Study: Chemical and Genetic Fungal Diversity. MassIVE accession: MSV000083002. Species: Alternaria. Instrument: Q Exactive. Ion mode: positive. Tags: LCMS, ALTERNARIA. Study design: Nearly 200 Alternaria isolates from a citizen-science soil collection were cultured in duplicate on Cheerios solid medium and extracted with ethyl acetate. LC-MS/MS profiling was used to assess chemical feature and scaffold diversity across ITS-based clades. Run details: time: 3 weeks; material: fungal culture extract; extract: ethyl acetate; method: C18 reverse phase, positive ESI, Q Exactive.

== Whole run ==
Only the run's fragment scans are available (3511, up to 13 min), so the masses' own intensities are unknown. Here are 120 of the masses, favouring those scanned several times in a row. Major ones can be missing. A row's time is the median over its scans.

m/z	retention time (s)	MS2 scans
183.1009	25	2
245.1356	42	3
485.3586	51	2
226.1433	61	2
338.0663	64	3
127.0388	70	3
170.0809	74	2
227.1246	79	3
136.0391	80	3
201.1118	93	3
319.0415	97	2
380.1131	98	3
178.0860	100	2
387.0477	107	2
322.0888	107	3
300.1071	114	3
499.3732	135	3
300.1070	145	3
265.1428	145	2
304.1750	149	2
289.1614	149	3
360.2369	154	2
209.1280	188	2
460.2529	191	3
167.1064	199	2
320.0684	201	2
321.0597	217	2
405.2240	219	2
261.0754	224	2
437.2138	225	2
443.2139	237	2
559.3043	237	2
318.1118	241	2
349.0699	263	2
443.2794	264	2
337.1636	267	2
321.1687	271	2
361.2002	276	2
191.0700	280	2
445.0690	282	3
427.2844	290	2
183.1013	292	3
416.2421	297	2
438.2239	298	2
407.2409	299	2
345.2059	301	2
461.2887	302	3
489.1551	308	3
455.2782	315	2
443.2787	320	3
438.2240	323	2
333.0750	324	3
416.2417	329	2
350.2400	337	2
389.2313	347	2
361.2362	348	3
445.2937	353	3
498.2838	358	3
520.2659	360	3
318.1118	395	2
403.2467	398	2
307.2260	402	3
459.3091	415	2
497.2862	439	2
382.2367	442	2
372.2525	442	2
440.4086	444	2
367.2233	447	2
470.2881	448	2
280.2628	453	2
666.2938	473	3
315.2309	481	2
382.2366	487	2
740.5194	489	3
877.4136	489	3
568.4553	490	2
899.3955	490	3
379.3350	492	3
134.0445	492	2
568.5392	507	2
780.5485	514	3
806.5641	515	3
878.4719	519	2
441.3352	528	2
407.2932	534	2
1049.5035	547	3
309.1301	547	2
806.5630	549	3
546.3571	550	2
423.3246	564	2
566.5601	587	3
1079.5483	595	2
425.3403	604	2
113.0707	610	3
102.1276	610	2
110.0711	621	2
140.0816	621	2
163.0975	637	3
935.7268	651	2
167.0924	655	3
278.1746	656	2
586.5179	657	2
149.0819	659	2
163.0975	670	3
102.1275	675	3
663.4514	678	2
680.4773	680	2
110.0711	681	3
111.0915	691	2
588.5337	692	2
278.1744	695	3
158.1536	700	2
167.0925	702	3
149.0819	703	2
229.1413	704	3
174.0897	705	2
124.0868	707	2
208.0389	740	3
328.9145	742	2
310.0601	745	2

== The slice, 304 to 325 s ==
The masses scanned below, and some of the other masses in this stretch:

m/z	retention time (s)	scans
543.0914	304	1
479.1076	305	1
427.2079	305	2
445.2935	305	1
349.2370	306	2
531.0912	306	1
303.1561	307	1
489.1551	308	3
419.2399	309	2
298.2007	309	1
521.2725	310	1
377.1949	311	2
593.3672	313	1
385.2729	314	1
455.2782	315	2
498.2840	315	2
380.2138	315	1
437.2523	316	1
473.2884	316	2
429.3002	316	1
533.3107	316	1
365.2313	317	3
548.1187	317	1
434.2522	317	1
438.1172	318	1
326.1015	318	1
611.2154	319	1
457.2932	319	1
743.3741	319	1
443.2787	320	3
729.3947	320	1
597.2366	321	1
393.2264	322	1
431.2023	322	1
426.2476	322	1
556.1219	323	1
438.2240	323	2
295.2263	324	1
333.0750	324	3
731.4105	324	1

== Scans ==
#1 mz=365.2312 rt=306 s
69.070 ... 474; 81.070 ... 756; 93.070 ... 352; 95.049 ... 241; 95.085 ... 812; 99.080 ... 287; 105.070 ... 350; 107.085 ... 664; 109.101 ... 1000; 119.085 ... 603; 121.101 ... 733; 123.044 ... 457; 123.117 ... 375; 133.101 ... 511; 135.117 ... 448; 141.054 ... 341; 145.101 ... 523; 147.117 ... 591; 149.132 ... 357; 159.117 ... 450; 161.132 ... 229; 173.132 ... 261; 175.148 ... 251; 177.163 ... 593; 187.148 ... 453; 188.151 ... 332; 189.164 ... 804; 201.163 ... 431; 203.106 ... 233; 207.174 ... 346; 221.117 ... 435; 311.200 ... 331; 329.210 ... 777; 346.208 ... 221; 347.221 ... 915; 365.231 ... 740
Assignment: Level 3: related to the [M+H]+ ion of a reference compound, CC1=CCC(C(C)(C)O)CCC(C)=CCCC(C(=O)O)=CCC1, with +CO2 (+43.9898 Da). 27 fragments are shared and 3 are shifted. Ion C21H33O5+, neutral C21H32O5. The scaffold is a hypothesis.
Fragment ions:
365.231 = C21H33O5+ precursor
347.221 = C21H31O4+ (loss of H2O)
329.210 = C21H29O3+ (loss of 2 H2O)
203.106 = C13H15O2+
201.163 = C15H21+
189.164 = C14H21+
187.148 = C14H19+
175.148 = C13H19+
173.132 = C13H17+
161.132 = C12H17+
159.117 = C12H15+
149.132 = C11H17+
147.117 = C11H15+
145.101 = C11H13+
135.117 = C10H15+
133.101 = C10H13+
123.117 = C9H15+
123.044 = C7H7O2+
121.101 = C9H13+
119.085 = C9H11+
109.101 = C8H13+
107.085 = C8H11+
105.070 = C8H9+
95.085 = C7H11+
93.070 = C7H9+
81.070 = C6H9+
69.070 = C5H9+

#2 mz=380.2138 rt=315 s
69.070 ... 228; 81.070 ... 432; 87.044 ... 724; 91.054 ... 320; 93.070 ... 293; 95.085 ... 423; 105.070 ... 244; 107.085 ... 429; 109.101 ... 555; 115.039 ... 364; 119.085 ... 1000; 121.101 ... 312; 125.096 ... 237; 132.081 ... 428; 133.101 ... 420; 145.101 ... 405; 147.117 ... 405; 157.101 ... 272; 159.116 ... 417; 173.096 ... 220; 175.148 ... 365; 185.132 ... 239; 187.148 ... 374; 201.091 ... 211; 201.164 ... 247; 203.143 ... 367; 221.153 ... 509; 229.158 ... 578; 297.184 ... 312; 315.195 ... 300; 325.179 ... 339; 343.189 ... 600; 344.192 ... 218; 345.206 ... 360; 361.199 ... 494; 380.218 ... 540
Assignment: Ion formula C21H31O6+; adduct and structure open. What was isolated is the M+1 isotope of that ion. Estimated probability 0.95.

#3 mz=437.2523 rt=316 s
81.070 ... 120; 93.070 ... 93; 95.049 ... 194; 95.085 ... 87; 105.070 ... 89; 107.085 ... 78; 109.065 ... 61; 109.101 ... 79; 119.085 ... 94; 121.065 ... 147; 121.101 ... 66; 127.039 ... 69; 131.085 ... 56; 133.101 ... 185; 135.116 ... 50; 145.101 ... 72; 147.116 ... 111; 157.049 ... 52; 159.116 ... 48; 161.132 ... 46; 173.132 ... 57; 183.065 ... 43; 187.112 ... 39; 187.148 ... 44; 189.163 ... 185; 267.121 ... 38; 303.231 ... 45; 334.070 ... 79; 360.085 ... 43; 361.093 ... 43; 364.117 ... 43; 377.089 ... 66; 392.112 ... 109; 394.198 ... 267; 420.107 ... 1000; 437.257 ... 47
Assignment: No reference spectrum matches. Formula: undetermined. By mass alone: 173.132 C13H17+, 157.049 C7H9O4+, 147.116 C11H15+, 145.101 C11H13+, 135.116 C10H15+, 133.101 C10H13+, 131.085 C10H11+, 127.039 C6H7O3+, 121.101 C9H13+, 121.065 C8H9O+, 119.085 C9H11+, 109.101 C8H13+, 109.065 C7H9O+, 107.085 C8H11+, 105.070 C8H9+, 95.085 C7H11+, 95.049 C6H7O+, 93.070 C7H9+, 81.070 C6H9+.

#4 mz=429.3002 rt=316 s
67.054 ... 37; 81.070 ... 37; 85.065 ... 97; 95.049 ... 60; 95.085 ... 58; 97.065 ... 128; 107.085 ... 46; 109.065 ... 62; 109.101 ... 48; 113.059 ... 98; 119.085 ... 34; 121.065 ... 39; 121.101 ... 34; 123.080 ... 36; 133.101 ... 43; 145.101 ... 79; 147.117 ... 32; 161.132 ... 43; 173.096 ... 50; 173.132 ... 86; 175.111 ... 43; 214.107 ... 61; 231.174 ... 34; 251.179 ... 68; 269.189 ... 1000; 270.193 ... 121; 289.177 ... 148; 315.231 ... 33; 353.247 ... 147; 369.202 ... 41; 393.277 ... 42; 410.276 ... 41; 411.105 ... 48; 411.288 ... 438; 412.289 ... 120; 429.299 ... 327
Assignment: Likely formula C27H40O4 ([M+H]+, ion C27H41O4+). Estimated probability 0.78.
Fragment ions:
429.299 = C27H41O4+ precursor
411.288 = C27H39O3+ (loss of H2O)
393.277 = C27H37O2+ (loss of 2 H2O)
353.247 = C24H33O2+ (loss of C3H8O2)
269.189 = C19H25O+
251.179 = C19H23+
175.111 = C12H15O+
173.132 = C13H17+
173.096 = C12H13O+
161.132 = C12H17+
145.101 = C11H13+
133.101 = C10H13+
113.059 = C6H9O2+
109.101 = C8H13+
109.065 = C7H9O+
107.085 = C8H11+
97.065 = C6H9O+
95.085 = C7H11+
95.049 = C6H7O+
85.065 = C5H9O+

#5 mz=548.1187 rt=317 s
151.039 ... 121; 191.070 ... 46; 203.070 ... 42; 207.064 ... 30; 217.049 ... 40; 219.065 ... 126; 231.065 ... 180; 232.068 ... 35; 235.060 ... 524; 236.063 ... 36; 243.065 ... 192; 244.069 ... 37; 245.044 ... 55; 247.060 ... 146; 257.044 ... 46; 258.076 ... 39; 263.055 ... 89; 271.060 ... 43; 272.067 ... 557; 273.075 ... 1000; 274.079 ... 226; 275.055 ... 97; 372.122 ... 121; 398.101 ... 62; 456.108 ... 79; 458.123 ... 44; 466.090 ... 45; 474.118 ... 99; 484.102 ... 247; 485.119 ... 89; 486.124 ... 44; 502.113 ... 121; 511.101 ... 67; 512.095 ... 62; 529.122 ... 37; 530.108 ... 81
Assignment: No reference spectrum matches. Formula: undetermined. Losses from the precursor: CH2O2 to 502.113.

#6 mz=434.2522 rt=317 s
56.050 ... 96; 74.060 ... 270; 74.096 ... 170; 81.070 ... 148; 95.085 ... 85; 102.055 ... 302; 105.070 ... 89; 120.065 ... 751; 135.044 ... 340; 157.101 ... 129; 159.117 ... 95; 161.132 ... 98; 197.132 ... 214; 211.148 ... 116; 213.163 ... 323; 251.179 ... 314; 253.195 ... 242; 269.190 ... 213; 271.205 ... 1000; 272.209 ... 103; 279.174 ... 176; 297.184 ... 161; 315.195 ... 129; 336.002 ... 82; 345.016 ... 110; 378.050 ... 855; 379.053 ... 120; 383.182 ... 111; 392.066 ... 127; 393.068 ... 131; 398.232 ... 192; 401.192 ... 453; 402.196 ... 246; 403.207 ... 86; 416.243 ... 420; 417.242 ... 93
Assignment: Likely formula C24H35NO6 ([M+H]+, ion C24H36NO6+). Estimated probability 0.79.
Fragment ions:
416.243 = C24H34NO5+ (loss of H2O)
398.232 = C24H32NO4+ (loss of 2 H2O)
315.195 = C20H27O3+
297.184 = C20H25O2+
271.205 = C19H27O+
269.190 = C19H25O+
253.195 = C19H25+
251.179 = C19H23+
213.163 = C16H21+
211.148 = C16H19+
197.132 = C15H17+
161.132 = C12H17+
159.117 = C12H15+
157.101 = C12H13+
135.044 = C8H7O2+
120.065 = C4H10NO3+
105.070 = C8H9+
102.055 = C4H8NO2+
95.085 = C7H11+
81.070 = C6H9+
74.096 = C4H12N+
74.060 = C3H8NO+
56.050 = C3H6N+

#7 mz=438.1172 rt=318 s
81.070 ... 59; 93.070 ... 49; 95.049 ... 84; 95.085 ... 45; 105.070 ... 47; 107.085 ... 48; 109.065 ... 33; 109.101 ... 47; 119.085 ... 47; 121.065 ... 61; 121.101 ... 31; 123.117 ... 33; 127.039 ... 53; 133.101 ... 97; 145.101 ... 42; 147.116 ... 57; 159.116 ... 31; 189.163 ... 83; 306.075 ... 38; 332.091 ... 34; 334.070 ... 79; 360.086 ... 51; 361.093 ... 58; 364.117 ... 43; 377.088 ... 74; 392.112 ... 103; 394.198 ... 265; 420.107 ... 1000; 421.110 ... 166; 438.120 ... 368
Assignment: Likely formula C23H19NO8 ([M+H]+, ion C23H20NO8+). Estimated probability 0.93.
Fragment ions:
438.120 = C23H20NO8+ precursor
420.107 = C23H18NO7+ (loss of H2O)
392.112 = C22H18NO6+ (loss of CH2O2)
364.117 = C21H18NO5+ (loss of C2H2O3)
360.086 = C21H14NO5+ (loss of C2H6O3)
334.070 = C19H12NO5+
145.101 = C11H13+
133.101 = C10H13+
127.039 = C6H7O3+
121.065 = C8H9O+
119.085 = C9H11+
107.085 = C8H11+
105.070 = C8H9+
95.085 = C7H11+
95.049 = C6H7O+
93.070 = C7H9+
81.070 = C6H9+

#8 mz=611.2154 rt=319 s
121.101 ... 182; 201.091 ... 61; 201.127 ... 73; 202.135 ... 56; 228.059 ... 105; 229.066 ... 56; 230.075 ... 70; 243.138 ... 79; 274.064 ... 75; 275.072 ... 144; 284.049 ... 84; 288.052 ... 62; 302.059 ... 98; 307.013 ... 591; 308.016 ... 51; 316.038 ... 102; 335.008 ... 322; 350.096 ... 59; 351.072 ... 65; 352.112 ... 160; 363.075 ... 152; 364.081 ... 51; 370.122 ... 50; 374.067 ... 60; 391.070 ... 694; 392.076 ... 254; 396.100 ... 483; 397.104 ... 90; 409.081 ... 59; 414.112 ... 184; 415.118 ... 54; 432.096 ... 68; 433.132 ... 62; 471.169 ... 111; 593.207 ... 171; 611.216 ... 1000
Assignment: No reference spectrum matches. Candidate ion formulas, none certain: C30H35N4O8S+, score 0.26. By mass alone: 121.101 C9H13+.

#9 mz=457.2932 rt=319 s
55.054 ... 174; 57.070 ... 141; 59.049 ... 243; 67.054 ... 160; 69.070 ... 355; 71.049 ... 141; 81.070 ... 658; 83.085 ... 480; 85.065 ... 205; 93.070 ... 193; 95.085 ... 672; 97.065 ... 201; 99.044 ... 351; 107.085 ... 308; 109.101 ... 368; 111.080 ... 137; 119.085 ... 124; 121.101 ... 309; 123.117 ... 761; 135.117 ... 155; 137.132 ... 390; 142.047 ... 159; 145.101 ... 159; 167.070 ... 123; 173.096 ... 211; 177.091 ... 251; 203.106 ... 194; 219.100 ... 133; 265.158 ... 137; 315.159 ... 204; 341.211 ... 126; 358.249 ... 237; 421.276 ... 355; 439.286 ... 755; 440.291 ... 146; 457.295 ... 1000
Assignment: Tentative composition C28H41O5+. Estimated probability 0.75.
Fragment ions:
457.295 = C28H41O5+ precursor
358.249 = C23H34O3+•
341.211 = C22H29O3+
315.159 = C19H23O4+
265.158 = C19H21O+
219.100 = C13H15O3+
203.106 = C13H15O2+
177.091 = C11H13O2+
173.096 = C12H13O+
167.070 = C9H11O3+
145.101 = C11H13+
137.132 = C10H17+
135.117 = C10H15+
123.117 = C9H15+
121.101 = C9H13+
119.085 = C9H11+
111.080 = C7H11O+
109.101 = C8H13+
107.085 = C8H11+
99.044 = C5H7O2+
97.065 = C6H9O+
95.085 = C7H11+
93.070 = C7H9+
85.065 = C5H9O+
83.085 = C6H11+
81.070 = C6H9+
71.049 = C4H7O+
69.070 = C5H9+
67.054 = C5H7+
59.049 = C3H7O+
57.070 = C4H9+
55.054 = C4H7+

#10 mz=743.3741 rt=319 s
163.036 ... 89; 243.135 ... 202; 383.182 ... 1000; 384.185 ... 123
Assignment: Tentative composition C42H56NaO10+. Estimated probability 0.87.
Fragment ions:
383.182 = C21H28NaO5+
243.135 = C14H20NaO2+
163.036 = C7H8NaO3+

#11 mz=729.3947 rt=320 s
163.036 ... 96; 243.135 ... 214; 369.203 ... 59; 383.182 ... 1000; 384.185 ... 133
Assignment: Tentative composition C42H58NaO9+. This ion alone may not settle the call. Estimated probability 0.79.
Fragment ions:
383.182 = C21H28NaO5+
369.203 = C21H30NaO4+
243.135 = C14H20NaO2+
163.036 = C7H8NaO3+

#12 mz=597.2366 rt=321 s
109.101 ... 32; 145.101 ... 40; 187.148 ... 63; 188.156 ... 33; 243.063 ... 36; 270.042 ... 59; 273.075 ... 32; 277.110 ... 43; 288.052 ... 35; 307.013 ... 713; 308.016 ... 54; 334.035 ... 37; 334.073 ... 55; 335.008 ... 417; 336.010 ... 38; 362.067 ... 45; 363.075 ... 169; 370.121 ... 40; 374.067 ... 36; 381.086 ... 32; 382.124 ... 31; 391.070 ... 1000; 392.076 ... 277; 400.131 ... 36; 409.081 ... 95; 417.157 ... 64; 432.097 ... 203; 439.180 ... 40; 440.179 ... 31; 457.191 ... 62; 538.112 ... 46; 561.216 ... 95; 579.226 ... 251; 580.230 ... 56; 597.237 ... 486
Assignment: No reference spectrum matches. Candidate ion formulas, none certain: C30H37N4O7S+, score 0.27. Losses from the precursor: H2O to 579.226.

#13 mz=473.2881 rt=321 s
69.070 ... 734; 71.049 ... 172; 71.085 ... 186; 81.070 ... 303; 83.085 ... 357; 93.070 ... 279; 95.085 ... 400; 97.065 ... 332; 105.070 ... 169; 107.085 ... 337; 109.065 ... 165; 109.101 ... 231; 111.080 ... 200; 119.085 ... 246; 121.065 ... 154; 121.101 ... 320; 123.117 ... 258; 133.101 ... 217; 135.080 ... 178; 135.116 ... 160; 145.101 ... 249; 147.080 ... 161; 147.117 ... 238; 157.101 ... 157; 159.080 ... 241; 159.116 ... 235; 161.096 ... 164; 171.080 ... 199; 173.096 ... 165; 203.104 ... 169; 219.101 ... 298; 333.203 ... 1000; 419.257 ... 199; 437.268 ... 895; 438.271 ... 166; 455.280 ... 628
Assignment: Ion formula C28H41O6+; adduct and structure open. Estimated probability 1.00.
Fragment ions:
455.280 = C28H39O5+ (loss of H2O)
437.268 = C28H37O4+ (loss of 2 H2O)
419.257 = C28H35O3+ (loss of 3 H2O)
219.101 = C13H15O3+
173.096 = C12H13O+
171.080 = C12H11O+
161.096 = C11H13O+
159.116 = C12H15+
159.080 = C11H11O+
157.101 = C12H13+
147.117 = C11H15+
147.080 = C10H11O+
145.101 = C11H13+
135.116 = C10H15+
135.080 = C9H11O+
133.101 = C10H13+
123.117 = C9H15+
121.101 = C9H13+
121.065 = C8H9O+
119.085 = C9H11+
111.080 = C7H11O+
109.101 = C8H13+
109.065 = C7H9O+
107.085 = C8H11+
105.070 = C8H9+
97.065 = C6H9O+
95.085 = C7H11+
93.070 = C7H9+
83.085 = C6H11+
81.070 = C6H9+
71.085 = C5H11+
71.049 = C4H7O+
69.070 = C5H9+

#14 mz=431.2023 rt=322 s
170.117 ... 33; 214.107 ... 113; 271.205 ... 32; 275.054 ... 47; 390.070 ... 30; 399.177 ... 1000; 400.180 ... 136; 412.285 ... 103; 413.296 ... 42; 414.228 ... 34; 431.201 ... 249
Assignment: Tentative composition C22H32NaO7+. This ion alone may not settle the call. Estimated probability 0.54.
Fragment ions:
431.201 = C22H32NaO7+ precursor
399.177 = C21H28NaO6+ (loss of CH4O)

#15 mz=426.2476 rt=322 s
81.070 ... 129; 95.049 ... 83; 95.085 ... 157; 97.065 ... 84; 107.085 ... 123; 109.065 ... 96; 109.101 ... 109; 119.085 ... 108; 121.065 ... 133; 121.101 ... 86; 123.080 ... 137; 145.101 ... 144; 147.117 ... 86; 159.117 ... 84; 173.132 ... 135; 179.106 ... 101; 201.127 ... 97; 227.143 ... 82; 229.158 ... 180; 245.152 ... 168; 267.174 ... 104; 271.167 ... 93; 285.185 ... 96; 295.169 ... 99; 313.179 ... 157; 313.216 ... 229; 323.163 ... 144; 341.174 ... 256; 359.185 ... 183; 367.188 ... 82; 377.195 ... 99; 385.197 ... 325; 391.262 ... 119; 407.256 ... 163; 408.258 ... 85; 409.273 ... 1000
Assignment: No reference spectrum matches. Formula: undetermined. By mass alone: 173.132 C13H17+, 159.117 C12H15+, 147.117 C11H15+, 145.101 C11H13+, 123.080 C8H11O+, 121.101 C9H13+, 121.065 C8H9O+, 119.085 C9H11+, 109.101 C8H13+, 109.065 C7H9O+, 107.085 C8H11+, 97.065 C6H9O+, 95.085 C7H11+, 95.049 C6H7O+, 81.070 C6H9+.

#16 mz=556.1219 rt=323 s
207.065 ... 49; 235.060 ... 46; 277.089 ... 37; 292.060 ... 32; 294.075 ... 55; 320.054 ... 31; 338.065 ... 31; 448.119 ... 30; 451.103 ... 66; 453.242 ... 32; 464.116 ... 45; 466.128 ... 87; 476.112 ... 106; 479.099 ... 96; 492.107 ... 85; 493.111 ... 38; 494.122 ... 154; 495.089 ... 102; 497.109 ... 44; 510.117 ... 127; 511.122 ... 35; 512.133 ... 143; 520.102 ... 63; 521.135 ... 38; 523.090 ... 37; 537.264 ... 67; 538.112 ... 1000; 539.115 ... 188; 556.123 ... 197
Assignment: Ion formula C30H22NO10+; adduct and structure open. Estimated probability 0.99.
Fragment ions:
556.123 = C30H22NO10+ precursor
538.112 = C30H20NO9+ (loss of H2O)
520.102 = C30H18NO8+ (loss of 2 H2O)
512.133 = C29H22NO8+ (loss of CO2)
510.117 = C29H20NO8+ (loss of CH2O2)
494.122 = C29H20NO7+ (loss of CH2O3)
492.107 = C29H18NO7+ (loss of CH2O2 + H2O)
476.112 = C29H18NO6+ (loss of CH4O4)
466.128 = C28H20NO6+ (loss of C2H2O4)
451.103 = C24H19O9+
294.075 = C17H12NO4+
235.060 = C12H11O5+
207.065 = C11H11O4+

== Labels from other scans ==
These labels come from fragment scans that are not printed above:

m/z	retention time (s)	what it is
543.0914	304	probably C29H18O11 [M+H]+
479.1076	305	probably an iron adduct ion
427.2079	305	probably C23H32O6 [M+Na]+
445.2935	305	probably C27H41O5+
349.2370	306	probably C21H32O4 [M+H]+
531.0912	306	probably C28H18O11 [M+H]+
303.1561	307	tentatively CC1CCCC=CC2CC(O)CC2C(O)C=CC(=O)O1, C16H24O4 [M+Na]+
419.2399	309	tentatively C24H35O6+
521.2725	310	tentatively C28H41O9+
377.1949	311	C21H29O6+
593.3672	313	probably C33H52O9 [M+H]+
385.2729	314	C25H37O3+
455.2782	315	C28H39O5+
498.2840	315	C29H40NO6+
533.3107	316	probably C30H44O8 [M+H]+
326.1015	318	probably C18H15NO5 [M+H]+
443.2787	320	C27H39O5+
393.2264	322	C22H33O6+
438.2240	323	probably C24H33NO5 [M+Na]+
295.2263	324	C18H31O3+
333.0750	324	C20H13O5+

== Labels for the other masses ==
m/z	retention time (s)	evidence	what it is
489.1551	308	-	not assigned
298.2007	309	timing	probably [M+NH4]+ of the molecule that gives 303.1561 (tentatively CC1CCCC=CC2CC(O)CC2C(O)C=CC(=O)O1)
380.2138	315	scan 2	perhaps an isotope peak of C21H31O6+
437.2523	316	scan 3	not assigned
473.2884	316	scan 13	C28H41O6+
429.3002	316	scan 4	probably C27H40O4 [M+H]+
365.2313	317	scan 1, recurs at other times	probably C21H32O5 [M+H]+ (perhaps background, or a peak's tail)
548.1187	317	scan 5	not assigned
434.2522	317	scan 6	probably C24H35NO6 [M+H]+
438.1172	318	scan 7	probably C23H19NO8 [M+H]+
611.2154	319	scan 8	not assigned
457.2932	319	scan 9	tentatively C28H41O5+
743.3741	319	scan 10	tentatively C42H56NaO10+
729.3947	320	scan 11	tentatively C42H58NaO9+
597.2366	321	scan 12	not assigned
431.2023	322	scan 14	tentatively C22H32NaO7+
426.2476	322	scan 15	not assigned
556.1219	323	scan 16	C30H22NO10+
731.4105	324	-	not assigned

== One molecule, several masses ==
- At 307 s, 2 masses probably come from one molecule, tentatively CC1CCCC=CC2CC(O)CC2C(O)C=CC(=O)O1 (C16H24O4): 303.1561 [M+Na]+ and 298.2007 [M+NH4]+.